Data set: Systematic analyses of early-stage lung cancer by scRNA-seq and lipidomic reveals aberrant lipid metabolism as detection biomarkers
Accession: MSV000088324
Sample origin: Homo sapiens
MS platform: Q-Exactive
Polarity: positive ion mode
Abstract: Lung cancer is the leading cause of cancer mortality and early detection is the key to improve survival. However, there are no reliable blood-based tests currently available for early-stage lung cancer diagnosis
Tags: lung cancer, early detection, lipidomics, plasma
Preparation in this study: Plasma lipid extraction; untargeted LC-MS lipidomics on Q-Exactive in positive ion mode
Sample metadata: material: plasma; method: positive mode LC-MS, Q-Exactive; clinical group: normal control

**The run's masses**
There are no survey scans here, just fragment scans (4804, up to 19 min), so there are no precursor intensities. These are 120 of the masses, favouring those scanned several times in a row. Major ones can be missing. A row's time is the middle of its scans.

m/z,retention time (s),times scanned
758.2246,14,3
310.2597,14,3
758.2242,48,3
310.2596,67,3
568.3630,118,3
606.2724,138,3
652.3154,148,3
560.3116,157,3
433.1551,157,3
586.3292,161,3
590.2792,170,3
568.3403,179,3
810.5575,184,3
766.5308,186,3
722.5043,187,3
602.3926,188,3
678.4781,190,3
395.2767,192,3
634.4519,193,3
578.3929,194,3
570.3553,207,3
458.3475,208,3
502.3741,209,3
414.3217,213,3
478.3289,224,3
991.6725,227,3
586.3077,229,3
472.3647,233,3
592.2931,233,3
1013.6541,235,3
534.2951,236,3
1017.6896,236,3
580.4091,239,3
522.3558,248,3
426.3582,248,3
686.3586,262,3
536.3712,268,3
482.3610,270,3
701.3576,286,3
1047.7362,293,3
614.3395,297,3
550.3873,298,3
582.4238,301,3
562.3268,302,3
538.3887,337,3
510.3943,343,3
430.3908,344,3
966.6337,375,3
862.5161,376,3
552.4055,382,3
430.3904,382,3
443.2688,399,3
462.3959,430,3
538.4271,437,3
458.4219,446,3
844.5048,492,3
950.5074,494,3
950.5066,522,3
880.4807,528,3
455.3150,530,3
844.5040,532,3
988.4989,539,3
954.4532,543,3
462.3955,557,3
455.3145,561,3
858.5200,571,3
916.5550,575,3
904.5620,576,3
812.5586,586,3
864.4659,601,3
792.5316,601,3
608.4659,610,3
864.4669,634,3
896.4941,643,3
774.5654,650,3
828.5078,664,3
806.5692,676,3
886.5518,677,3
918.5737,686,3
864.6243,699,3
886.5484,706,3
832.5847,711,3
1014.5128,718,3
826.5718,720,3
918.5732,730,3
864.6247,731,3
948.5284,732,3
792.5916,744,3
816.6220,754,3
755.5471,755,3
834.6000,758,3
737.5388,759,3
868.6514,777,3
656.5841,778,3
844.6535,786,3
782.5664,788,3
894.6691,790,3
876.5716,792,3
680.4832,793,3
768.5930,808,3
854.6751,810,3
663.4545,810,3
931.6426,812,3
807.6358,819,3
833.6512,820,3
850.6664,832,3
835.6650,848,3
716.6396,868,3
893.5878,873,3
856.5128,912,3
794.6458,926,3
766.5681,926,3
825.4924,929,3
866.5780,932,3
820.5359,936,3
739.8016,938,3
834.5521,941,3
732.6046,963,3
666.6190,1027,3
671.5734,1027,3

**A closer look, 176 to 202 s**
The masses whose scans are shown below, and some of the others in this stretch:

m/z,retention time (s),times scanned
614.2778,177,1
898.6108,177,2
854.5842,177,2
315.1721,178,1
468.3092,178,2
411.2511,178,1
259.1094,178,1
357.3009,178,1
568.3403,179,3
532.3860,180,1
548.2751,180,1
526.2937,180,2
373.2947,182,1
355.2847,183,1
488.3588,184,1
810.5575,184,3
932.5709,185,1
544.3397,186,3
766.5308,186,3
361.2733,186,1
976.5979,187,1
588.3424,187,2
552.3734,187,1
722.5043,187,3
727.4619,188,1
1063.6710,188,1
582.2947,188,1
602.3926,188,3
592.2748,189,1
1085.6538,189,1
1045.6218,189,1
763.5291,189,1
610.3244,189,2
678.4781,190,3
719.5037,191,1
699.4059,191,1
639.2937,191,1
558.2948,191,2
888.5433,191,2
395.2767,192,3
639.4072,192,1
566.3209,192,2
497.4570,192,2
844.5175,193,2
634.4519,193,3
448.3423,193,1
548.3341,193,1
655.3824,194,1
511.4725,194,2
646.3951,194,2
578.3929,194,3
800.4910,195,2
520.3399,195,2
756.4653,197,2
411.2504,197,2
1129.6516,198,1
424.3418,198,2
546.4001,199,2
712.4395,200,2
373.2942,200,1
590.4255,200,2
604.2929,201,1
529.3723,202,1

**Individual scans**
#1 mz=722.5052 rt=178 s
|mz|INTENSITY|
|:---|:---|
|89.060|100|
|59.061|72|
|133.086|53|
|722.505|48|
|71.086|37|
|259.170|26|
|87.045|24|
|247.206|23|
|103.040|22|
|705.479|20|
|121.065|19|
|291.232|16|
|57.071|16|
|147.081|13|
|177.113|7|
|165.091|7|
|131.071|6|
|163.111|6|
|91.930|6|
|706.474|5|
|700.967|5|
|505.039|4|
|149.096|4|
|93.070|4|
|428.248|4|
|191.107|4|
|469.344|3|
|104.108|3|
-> [M+NH4]+ of C37H68O12; a weak lead is CCCCCCCCCc1ccc(OCCOCCOCCOCCOCCOCCOCCOCCOCCOCCOCCO)cc1 or something close to it. (p = 0.53). Likely class: Phenol ethers.
Annotated peaks:
- 57.071: C4H9+
- 71.086: C5H11+
- 87.045: C4H7O2+
- 89.060: C4H9O2+
- 103.040: C4H7O3+
- 121.065: C8H9O+
- 131.071: C6H11O3+
- 133.086: C6H13O3+
- 147.081: C10H11O+
- 149.096: C10H13O+
- 163.111: C11H15O+
- 165.091: C10H13O2+
- 177.113: C8H17O4+
- 247.206: C17H27O+
- 259.170: C17H23O2+
- 291.232: C19H31O2+
- 705.479: C37H69O12+ (NH3 lost)
- 706.474: C36H68NO12+ (CH4 lost)
- 722.505: precursor
Chance of each structure for C37H68O12 [M+NH4]+:
- CCCCCCCCCc1ccc(OCCOCCOCCOCCOCCOCCOCCOCCOCCOCCOCCO)cc1 0.35
- CCCCCCC(C)(C)c1ccc(OCCOCCOCCOCCOCCOCCOCCOCCOCCOCCOCCO)cc1 0.11
- CCC(C)CCC(CC)c1ccc(OCCOCCOCCOCCOCCOCCOCCOCCOCCOCCOCCO)cc1 0.07
- something else 0.47

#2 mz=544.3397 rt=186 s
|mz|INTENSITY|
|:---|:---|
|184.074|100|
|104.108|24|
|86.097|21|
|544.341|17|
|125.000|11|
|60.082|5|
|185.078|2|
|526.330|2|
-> lysophosphatidylcholine; LPC 20:4; C28H50NO7P; [M+H]+.
Annotated peaks:
- 60.082: C3H10N+
- 86.097: C5H12N+
- 104.108: C5H14NO+
- 125.000: C2H6O4P+
- 544.341: precursor

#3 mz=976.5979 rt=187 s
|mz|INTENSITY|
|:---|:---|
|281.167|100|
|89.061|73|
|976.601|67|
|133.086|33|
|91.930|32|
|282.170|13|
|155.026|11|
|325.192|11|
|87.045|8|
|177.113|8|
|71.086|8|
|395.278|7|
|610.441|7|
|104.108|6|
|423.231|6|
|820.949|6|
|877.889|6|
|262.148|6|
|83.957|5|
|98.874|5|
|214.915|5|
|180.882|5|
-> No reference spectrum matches. No confident formula. Small ions: 104.108 C5H14NO+, 89.061 C4H9O2+, 87.045 C4H7O2+, 71.086 C5H11+. Often a marker: 89.061 (polyethylene glycol unit); isomers are possible.

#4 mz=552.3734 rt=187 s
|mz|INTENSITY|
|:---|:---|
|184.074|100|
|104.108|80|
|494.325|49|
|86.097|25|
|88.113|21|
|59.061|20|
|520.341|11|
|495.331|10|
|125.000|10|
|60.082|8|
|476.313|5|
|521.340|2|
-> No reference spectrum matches. No confident formula. Small ions: 104.108 C5H14NO+, 88.113 C5H14N+, 86.097 C5H12N+, 60.082 C3H10N+, 59.061 C2H7N2+. Often a marker: 104.108 (choline); isomers are possible.

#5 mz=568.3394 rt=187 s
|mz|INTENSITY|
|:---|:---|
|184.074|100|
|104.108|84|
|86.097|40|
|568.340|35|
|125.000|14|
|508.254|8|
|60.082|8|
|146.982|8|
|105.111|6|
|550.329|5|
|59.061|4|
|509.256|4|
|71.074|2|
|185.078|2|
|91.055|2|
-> Tentatively the lipid LPC 22:6 (C30H50NO7P, [M+H]+). (p = 0.55).
Annotated peaks:
- 60.082: C3H10N+
- 86.097: C5H12N+
- 104.108: C5H14NO+
- 125.000: C2H6O4P+
- 550.329: C30H49NO6P+ (H2O lost)
- 568.340: precursor

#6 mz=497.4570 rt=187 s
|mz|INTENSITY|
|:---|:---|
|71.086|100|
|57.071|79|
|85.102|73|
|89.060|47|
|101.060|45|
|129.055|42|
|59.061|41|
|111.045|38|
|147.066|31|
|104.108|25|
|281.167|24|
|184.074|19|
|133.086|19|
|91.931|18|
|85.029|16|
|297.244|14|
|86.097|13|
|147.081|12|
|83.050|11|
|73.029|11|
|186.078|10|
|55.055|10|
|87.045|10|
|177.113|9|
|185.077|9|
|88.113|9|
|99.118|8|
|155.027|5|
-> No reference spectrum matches. No confident formula. Small ions: 104.108 C5H14NO+, 99.118 C7H15+, 89.060 C4H9O2+, 88.113 C5H14N+, 87.045 C4H7O2+, 86.097 C5H12N+, 85.102 C6H13+, 85.029 C4H5O2+, 73.029 C3H5O2+, 71.086 C5H11+, 59.061 C2H7N2+, 57.071 C4H9+, 55.055 C4H7+. Often a marker: 104.108 (choline), 89.060 (polyethylene glycol unit); isomers are possible.

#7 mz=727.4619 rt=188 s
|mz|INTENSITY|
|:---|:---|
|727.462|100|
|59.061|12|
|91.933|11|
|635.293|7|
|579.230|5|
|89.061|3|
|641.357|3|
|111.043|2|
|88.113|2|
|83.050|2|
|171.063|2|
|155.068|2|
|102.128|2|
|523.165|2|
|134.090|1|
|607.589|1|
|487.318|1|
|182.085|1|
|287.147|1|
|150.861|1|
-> Comes out with scan 1, and together they fit one molecule, C37H68O12, as [M+NH4]+ there and [M+Na]+ here. That would make the ion C37H68NaO12+.

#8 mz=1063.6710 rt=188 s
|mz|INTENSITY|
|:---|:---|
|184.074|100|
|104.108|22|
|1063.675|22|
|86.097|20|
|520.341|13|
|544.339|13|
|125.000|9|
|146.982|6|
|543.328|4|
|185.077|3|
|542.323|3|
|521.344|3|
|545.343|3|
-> Ion formula probably C52H100N2NaO14P2+. The selected precursor is its M+2 isotope peak. (p = 0.59)

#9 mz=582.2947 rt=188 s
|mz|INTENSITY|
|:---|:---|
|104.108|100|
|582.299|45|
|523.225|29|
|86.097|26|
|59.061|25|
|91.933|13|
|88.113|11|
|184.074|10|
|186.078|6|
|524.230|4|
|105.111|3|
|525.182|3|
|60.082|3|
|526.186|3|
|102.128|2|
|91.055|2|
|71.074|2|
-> Comes out with scan 2, and the two masses fit one molecule, C28H50NO7P, as [M+H]+ there and [M+K]+ here. So this ion is probably C28H50KNO7P+.
Annotated peaks:
- 86.097: C5H12N+
- 88.113: C5H14N+
- 104.108: C5H14NO+
- 186.078: C8H12NO4+
- 523.225: C25H41KO7P+ (C3H9N lost)
- 582.299: precursor

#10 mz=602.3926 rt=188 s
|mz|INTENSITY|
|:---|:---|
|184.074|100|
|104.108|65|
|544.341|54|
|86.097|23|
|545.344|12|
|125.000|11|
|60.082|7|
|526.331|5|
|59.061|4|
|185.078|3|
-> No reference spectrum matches. No confident formula. Small ions: 104.108 C5H14NO+, 86.097 C5H12N+, 60.082 C3H10N+. Often a marker: 104.108 (choline); isomers are possible.

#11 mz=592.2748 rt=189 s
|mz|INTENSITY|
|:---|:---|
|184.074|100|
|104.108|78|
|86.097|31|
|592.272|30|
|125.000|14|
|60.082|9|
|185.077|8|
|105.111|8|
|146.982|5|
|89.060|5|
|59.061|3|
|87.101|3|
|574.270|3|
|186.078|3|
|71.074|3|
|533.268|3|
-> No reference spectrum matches. No confident formula. Small ions: 104.108 C5H14NO+, 86.097 C5H12N+, 60.082 C3H10N+. Often a marker: 104.108 (choline); isomers are possible.

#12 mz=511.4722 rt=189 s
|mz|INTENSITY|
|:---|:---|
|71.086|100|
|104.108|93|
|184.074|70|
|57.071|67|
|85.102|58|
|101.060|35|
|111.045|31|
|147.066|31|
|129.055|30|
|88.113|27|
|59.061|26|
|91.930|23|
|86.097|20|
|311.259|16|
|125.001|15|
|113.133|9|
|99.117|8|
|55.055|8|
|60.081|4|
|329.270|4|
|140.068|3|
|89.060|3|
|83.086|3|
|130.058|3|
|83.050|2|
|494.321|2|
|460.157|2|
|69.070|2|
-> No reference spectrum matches. No confident formula. Small ions: 113.133 C8H17+, 104.108 C5H14NO+, 99.117 C7H15+, 88.113 C5H14N+, 86.097 C5H12N+, 85.102 C6H13+, 71.086 C5H11+, 59.061 C2H7N2+, 57.071 C4H9+, 55.055 C4H7+. Often a marker: 104.108 (choline); isomers are possible.

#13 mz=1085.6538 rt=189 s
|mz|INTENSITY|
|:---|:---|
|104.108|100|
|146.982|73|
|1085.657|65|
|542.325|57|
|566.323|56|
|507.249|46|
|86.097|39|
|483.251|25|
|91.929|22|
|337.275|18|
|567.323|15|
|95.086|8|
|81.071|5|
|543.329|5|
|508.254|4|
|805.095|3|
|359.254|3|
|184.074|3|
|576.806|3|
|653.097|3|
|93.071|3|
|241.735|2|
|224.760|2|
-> Ion formula probably C54H100N2NaO14P2+. (p = 0.64).
Annotated peaks:
- 81.071: C6H9+
- 86.097: C5H12N+
- 95.086: C7H11+
- 104.108: C5H14NO+
- 1085.657: precursor

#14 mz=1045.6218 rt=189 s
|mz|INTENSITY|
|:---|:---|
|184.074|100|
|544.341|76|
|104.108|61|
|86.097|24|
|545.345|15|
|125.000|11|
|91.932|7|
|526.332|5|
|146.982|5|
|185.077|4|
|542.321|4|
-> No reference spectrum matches. No confident formula. Small ions: 104.108 C5H14NO+, 86.097 C5H12N+. Often a marker: 104.108 (choline); isomers are possible.

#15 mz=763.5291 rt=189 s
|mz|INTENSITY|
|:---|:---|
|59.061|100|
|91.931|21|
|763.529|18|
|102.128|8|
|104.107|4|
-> Ion formula probably C42H77NaO8P+. Another ion of the same compound would help confirm this. Much of the strong signal is not assigned to this ion.

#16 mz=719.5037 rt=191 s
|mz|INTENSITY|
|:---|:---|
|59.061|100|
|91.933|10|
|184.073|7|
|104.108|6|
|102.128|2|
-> Ion formula probably C37H71N2O11+. Another ion of the same compound would help confirm this. (p = 0.53).
Annotated peaks:
- 59.061: C2H7N2+
- 104.108: C5H14NO+

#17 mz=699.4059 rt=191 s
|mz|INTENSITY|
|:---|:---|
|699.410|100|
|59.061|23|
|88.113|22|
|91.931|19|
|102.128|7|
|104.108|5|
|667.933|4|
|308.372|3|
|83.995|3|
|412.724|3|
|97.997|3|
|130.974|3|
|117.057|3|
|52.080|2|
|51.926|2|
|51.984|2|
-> Ion formula probably C35H64KO11+. Another ion of the same compound would help confirm this.

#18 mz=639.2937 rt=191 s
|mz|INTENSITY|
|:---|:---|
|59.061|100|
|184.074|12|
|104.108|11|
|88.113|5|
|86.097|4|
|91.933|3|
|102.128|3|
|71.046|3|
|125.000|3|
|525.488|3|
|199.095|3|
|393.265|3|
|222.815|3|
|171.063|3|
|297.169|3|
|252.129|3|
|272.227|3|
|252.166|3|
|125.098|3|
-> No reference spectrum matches. No confident formula. Small ions: 104.108 C5H14NO+, 88.113 C5H14N+, 59.061 C2H7N2+.

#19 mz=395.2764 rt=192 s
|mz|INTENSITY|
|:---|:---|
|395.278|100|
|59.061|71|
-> The ion is C21H40NaO5+. Another ion of the same compound would help confirm this.

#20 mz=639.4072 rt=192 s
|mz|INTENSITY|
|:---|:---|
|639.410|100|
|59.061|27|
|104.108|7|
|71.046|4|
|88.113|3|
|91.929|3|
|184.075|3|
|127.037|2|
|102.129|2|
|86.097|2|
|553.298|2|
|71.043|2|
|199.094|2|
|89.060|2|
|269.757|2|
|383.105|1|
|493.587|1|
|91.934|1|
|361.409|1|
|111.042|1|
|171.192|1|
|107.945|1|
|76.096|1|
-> Ion formula probably C33H60NaO10+. Another ion of the same compound would help confirm this.

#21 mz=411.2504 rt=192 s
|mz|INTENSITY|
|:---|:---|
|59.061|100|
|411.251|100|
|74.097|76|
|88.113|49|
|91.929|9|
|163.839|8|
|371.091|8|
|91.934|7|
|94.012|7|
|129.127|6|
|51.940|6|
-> Ion formula probably C21H40KO5+. Another ion of the same compound would help confirm this. Much of the strong signal is not assigned to this ion.

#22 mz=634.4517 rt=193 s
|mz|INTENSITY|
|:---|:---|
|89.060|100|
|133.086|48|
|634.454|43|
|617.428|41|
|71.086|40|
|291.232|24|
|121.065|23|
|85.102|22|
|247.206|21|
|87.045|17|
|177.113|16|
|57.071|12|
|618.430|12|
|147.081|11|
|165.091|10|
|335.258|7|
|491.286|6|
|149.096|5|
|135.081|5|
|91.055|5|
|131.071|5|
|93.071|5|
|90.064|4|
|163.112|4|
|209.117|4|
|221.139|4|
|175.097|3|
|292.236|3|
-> Level 2: Nonoxynol-9 | C33H60O10 | [M+NH4]+ | C(CCCCCCCC)c1ccc(OCCOCCOCCOCCOCCOCCOCCOCCOCCO)cc1.
Annotated peaks:
- 57.071: C4H9+ (*CCCC)
- 71.086: C5H11+ (*CCCCC)
- 85.102: C6H13+ (*CCCCCC)
- 87.045: C4H7O2+
- 89.060: C4H9O2+ (*CCOCCO)
- 91.055: C7H7+ benzyl/tropylium
- 93.071: C7H9+
- 121.065: C8H9O+
- 131.071: C6H11O3+
- 133.086: C6H13O3+ (*CCOCCOCCO)
- 135.081: C9H11O+
- 147.081: C10H11O+
- 149.096: C10H13O+
- 163.112: C11H15O+
- 165.091: C10H13O2+
- 175.097: C8H15O4+
- 177.113: C8H17O4+ (*CCOCCOCCOCCO)
- 209.117: C12H17O3+
- 221.139: C10H21O5+ (*CCOCCOCCOCCOCCO)
- 247.206: C17H27O+ (*CCOc1ccc(CCCCCCCCC)cc1)
- 291.232: C19H31O2+ (*CCOCCOc1ccc(CCCCCCCCC)cc1)
- 335.258: C21H35O3+ (*CCOCCOCCOc1ccc(CCCCCCCCC)cc1)
- 491.286: C24H43O10+ (*c1ccc(OCCOCCOCCOCCOCCOCCOCCOCCOCCO)cc1)
- 617.428: C33H61O10+ (NH3 lost)
- 634.454: precursor

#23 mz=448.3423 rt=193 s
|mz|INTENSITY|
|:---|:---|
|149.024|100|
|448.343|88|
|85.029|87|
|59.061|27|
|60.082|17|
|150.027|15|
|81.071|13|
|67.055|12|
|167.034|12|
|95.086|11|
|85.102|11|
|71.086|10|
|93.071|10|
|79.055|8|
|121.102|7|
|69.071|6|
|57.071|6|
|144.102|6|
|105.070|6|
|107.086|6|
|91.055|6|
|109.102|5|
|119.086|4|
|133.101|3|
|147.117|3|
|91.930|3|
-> Ion formula probably C27H46NO4+. (p = 0.71).
Annotated peaks:
- 57.071: C4H9+
- 60.082: C3H10N+
- 67.055: C5H7+
- 69.071: C5H9+
- 71.086: C5H11+
- 79.055: C6H7+
- 81.071: C6H9+
- 85.029: C4H5O2+
- 85.102: C6H13+
- 91.055: C7H7+
- 93.071: C7H9+
- 95.086: C7H11+
- 105.070: C8H9+
- 107.086: C8H11+
- 109.102: C8H13+
- 119.086: C9H11+
- 121.102: C9H13+
- 144.102: C7H14NO2+
- 149.024: C8H5O3+
- 167.034: C8H7O4+
- 448.343: precursor

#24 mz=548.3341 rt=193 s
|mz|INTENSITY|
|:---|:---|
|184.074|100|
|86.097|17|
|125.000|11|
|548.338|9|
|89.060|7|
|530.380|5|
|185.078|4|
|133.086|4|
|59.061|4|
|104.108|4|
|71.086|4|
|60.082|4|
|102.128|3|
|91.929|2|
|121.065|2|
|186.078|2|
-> Ion formula probably C27H51NO8P+. A better scan would help confirm this. (p = 0.90).
Annotated peaks:
- 86.097: C5H12N+
- 125.000: C2H6O4P+
- 548.338: precursor

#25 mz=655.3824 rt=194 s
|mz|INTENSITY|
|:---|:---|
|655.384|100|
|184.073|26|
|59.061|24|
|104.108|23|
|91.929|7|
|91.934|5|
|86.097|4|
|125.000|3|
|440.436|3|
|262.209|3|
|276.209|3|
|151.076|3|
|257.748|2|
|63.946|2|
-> Elutes with scan 22, and the two masses fit one molecule, C33H60O10, as [M+NH4]+ there and [M+K]+ here. Going by this scan only: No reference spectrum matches. No confident formula. Small ions: 104.108 C5H14NO+, 86.097 C5H12N+, 59.061 C2H7N2+. Often a marker: 104.108 (choline); isomers are possible.

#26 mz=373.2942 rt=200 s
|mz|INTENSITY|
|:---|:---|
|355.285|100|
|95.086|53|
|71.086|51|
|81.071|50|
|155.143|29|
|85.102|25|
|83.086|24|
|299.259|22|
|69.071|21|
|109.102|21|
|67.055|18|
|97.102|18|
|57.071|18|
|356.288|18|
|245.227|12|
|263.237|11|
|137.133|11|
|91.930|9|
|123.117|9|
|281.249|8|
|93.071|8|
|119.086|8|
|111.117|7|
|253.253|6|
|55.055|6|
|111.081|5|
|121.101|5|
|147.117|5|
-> [M+H]+ of MG 18:1;O, C21H40O5. (p = 0.91).
Annotated peaks:
- 55.055: C4H7+
- 57.071: C4H9+
- 67.055: C5H7+
- 69.071: C5H9+
- 71.086: C5H11+
- 81.071: C6H9+
- 83.086: C6H11+
- 85.102: C6H13+
- 93.071: C7H9+
- 95.086: C7H11+
- 97.102: C7H13+
- 109.102: C8H13+
- 111.081: C7H11O+
- 111.117: C8H15+
- 119.086: C9H11+
- 121.101: C9H13+
- 123.117: C9H15+
- 137.133: C10H17+
- 147.117: C11H15+
- 155.143: C10H19O+
- 245.227: C18H29+
- 253.253: C17H33O+
- 263.237: C18H31O+
- 281.249: C18H33O2+ (C3H8O3 lost)
- 299.259: C18H35O3+ (C3H6O2 lost)
- 355.285: C21H39O4+ (H2O lost)

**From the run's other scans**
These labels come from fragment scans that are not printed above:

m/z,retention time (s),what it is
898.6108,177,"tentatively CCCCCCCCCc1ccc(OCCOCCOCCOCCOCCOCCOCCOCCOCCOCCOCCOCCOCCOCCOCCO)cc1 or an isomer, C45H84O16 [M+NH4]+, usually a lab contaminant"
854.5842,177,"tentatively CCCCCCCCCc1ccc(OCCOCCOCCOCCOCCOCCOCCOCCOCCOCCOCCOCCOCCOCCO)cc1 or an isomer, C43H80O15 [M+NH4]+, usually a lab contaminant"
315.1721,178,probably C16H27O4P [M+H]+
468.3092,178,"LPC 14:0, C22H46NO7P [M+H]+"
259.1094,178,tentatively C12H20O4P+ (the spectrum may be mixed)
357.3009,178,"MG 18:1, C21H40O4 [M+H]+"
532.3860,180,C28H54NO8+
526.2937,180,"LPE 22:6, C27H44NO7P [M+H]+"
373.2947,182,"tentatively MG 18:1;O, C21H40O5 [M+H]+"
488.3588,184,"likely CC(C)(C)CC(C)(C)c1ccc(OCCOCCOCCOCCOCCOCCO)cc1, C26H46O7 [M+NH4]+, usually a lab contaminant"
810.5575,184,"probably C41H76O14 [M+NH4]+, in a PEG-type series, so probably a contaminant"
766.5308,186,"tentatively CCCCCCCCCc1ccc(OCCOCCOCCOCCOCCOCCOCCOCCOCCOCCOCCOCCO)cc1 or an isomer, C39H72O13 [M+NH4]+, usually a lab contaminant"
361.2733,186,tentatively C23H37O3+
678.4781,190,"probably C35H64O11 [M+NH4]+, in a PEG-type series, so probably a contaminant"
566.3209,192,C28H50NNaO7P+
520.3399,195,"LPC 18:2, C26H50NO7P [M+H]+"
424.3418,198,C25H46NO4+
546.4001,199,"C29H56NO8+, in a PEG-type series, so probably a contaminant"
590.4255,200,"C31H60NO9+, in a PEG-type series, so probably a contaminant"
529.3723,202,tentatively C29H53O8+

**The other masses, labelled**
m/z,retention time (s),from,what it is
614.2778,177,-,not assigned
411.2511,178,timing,probably [M+K]+ of the molecule that gives 373.2947 (tentatively MG 18:1;O)
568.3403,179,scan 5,"tentatively LPC 22:6, C30H50NO7P [M+H]+"
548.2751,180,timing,probably [M+Na]+ of the molecule that gives 526.2937 (LPE 22:6)
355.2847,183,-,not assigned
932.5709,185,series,"probably a PEG-type polymer or detergent, in a series with steps of C2H4O"
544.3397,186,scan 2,"LPC 20:4, C28H50NO7P [M+H]+"
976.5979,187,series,"probably a PEG-type polymer or detergent, in a series with steps of C2H4O"
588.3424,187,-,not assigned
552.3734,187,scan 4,not assigned
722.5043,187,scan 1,"tentatively CCCCCCCCCc1ccc(OCCOCCOCCOCCOCCOCCOCCOCCOCCOCCOCCO)cc1 or an isomer, C37H68O12 [M+NH4]+, usually a lab contaminant"
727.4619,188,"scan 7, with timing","probably [M+Na]+ of the molecule that gives 722.5043 (C37H68O12), usually a lab contaminant"
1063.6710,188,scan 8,perhaps an isotope peak of C52H100N2NaO14P2+
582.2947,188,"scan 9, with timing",probably [M+K]+ of the molecule that gives 544.3397 (LPC 20:4)
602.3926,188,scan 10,not assigned
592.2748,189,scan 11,not assigned
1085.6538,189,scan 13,tentatively C54H100N2NaO14P2+
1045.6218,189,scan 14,not assigned
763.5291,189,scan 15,tentatively C42H77NaO8P+ (the spectrum may be mixed)
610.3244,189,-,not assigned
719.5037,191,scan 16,tentatively C37H71N2O11+
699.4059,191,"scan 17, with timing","probably [M+K]+ of the molecule that gives 678.4781 (C35H64O11), in a PEG-type series, so probably a contaminant"
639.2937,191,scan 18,not assigned
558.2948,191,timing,probably [M+K]+ of the molecule that gives 520.3399 (LPC 18:2)
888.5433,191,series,"probably a PEG-type polymer or detergent, in a series with steps of C2H4O"
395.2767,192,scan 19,probably C21H40NaO5+
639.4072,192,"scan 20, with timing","probably [M+Na]+ of the molecule that gives 634.4519 (putatively Nonoxynol-9), usually a lab contaminant"
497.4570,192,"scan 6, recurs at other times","not assigned (perhaps background, or a peak's tail)"
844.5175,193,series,"probably a PEG-type polymer or detergent, in a series with steps of C2H4O"
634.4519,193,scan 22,"putatively Nonoxynol-9, C33H60O10 [M+NH4]+, usually a lab contaminant"
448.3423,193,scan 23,tentatively C27H46NO4+
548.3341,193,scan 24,tentatively C27H51NO8P+
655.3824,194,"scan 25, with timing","probably [M+K]+ of the molecule that gives 634.4519 (putatively Nonoxynol-9), usually a lab contaminant"
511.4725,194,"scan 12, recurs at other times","not assigned (perhaps background, or a peak's tail)"
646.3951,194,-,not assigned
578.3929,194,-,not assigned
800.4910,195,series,"probably a PEG-type polymer or detergent, in a series with steps of C2H4O"
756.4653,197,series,"probably a PEG-type polymer or detergent, in a series with steps of C2H4O"
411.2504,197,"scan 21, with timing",probably [M+K]+ of the molecule that gives 373.2942 (MG 18:1;O)
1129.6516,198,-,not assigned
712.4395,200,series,"probably a PEG-type polymer or detergent, in a series with steps of C2H4O"
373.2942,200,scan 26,"MG 18:1;O, C21H40O5 [M+H]+"
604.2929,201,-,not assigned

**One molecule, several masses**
- At 180 s, 2 masses probably come from one molecule, LPE 22:6 (C27H44NO7P): 526.2937 [M+H]+ and 548.2751 [M+Na]+.
- At 182 s, 2 masses probably come from one molecule, tentatively MG 18:1;O (C21H40O5): 373.2947 [M+H]+ and 411.2511 [M+K]+.
- At 186 s, 2 masses probably come from one molecule, LPC 20:4 (C28H50NO7P): 544.3397 [M+H]+ and 582.2947 [M+K]+.
- At 187 s, 2 masses probably come from one molecule, tentatively CCCCCCCCCc1ccc(OCCOCCOCCOCCOCCOCCOCCOCCOCCOCCOCCO)cc1 or an isomer (C37H68O12), usually a lab contaminant: 722.5043 [M+NH4]+ and 727.4619 [M+Na]+.
- At 190 s, 2 masses probably come from one molecule, C35H64O11, in a PEG-type series, so probably a contaminant: 678.4781 [M+NH4]+ and 699.4059 [M+K]+.
- At 193 s, 3 masses probably come from one molecule, putatively Nonoxynol-9 (C33H60O10), usually a lab contaminant: 634.4519 [M+NH4]+, 639.4072 [M+Na]+ and 655.3824 [M+K]+.
- At 195 s, 2 masses probably come from one molecule, LPC 18:2 (C26H50NO7P): 520.3399 [M+H]+ and 558.2948 [M+K]+.
- At 200 s, 2 masses probably come from one molecule, MG 18:1;O (C21H40O5): 373.2942 [M+H]+ and 411.2504 [M+K]+.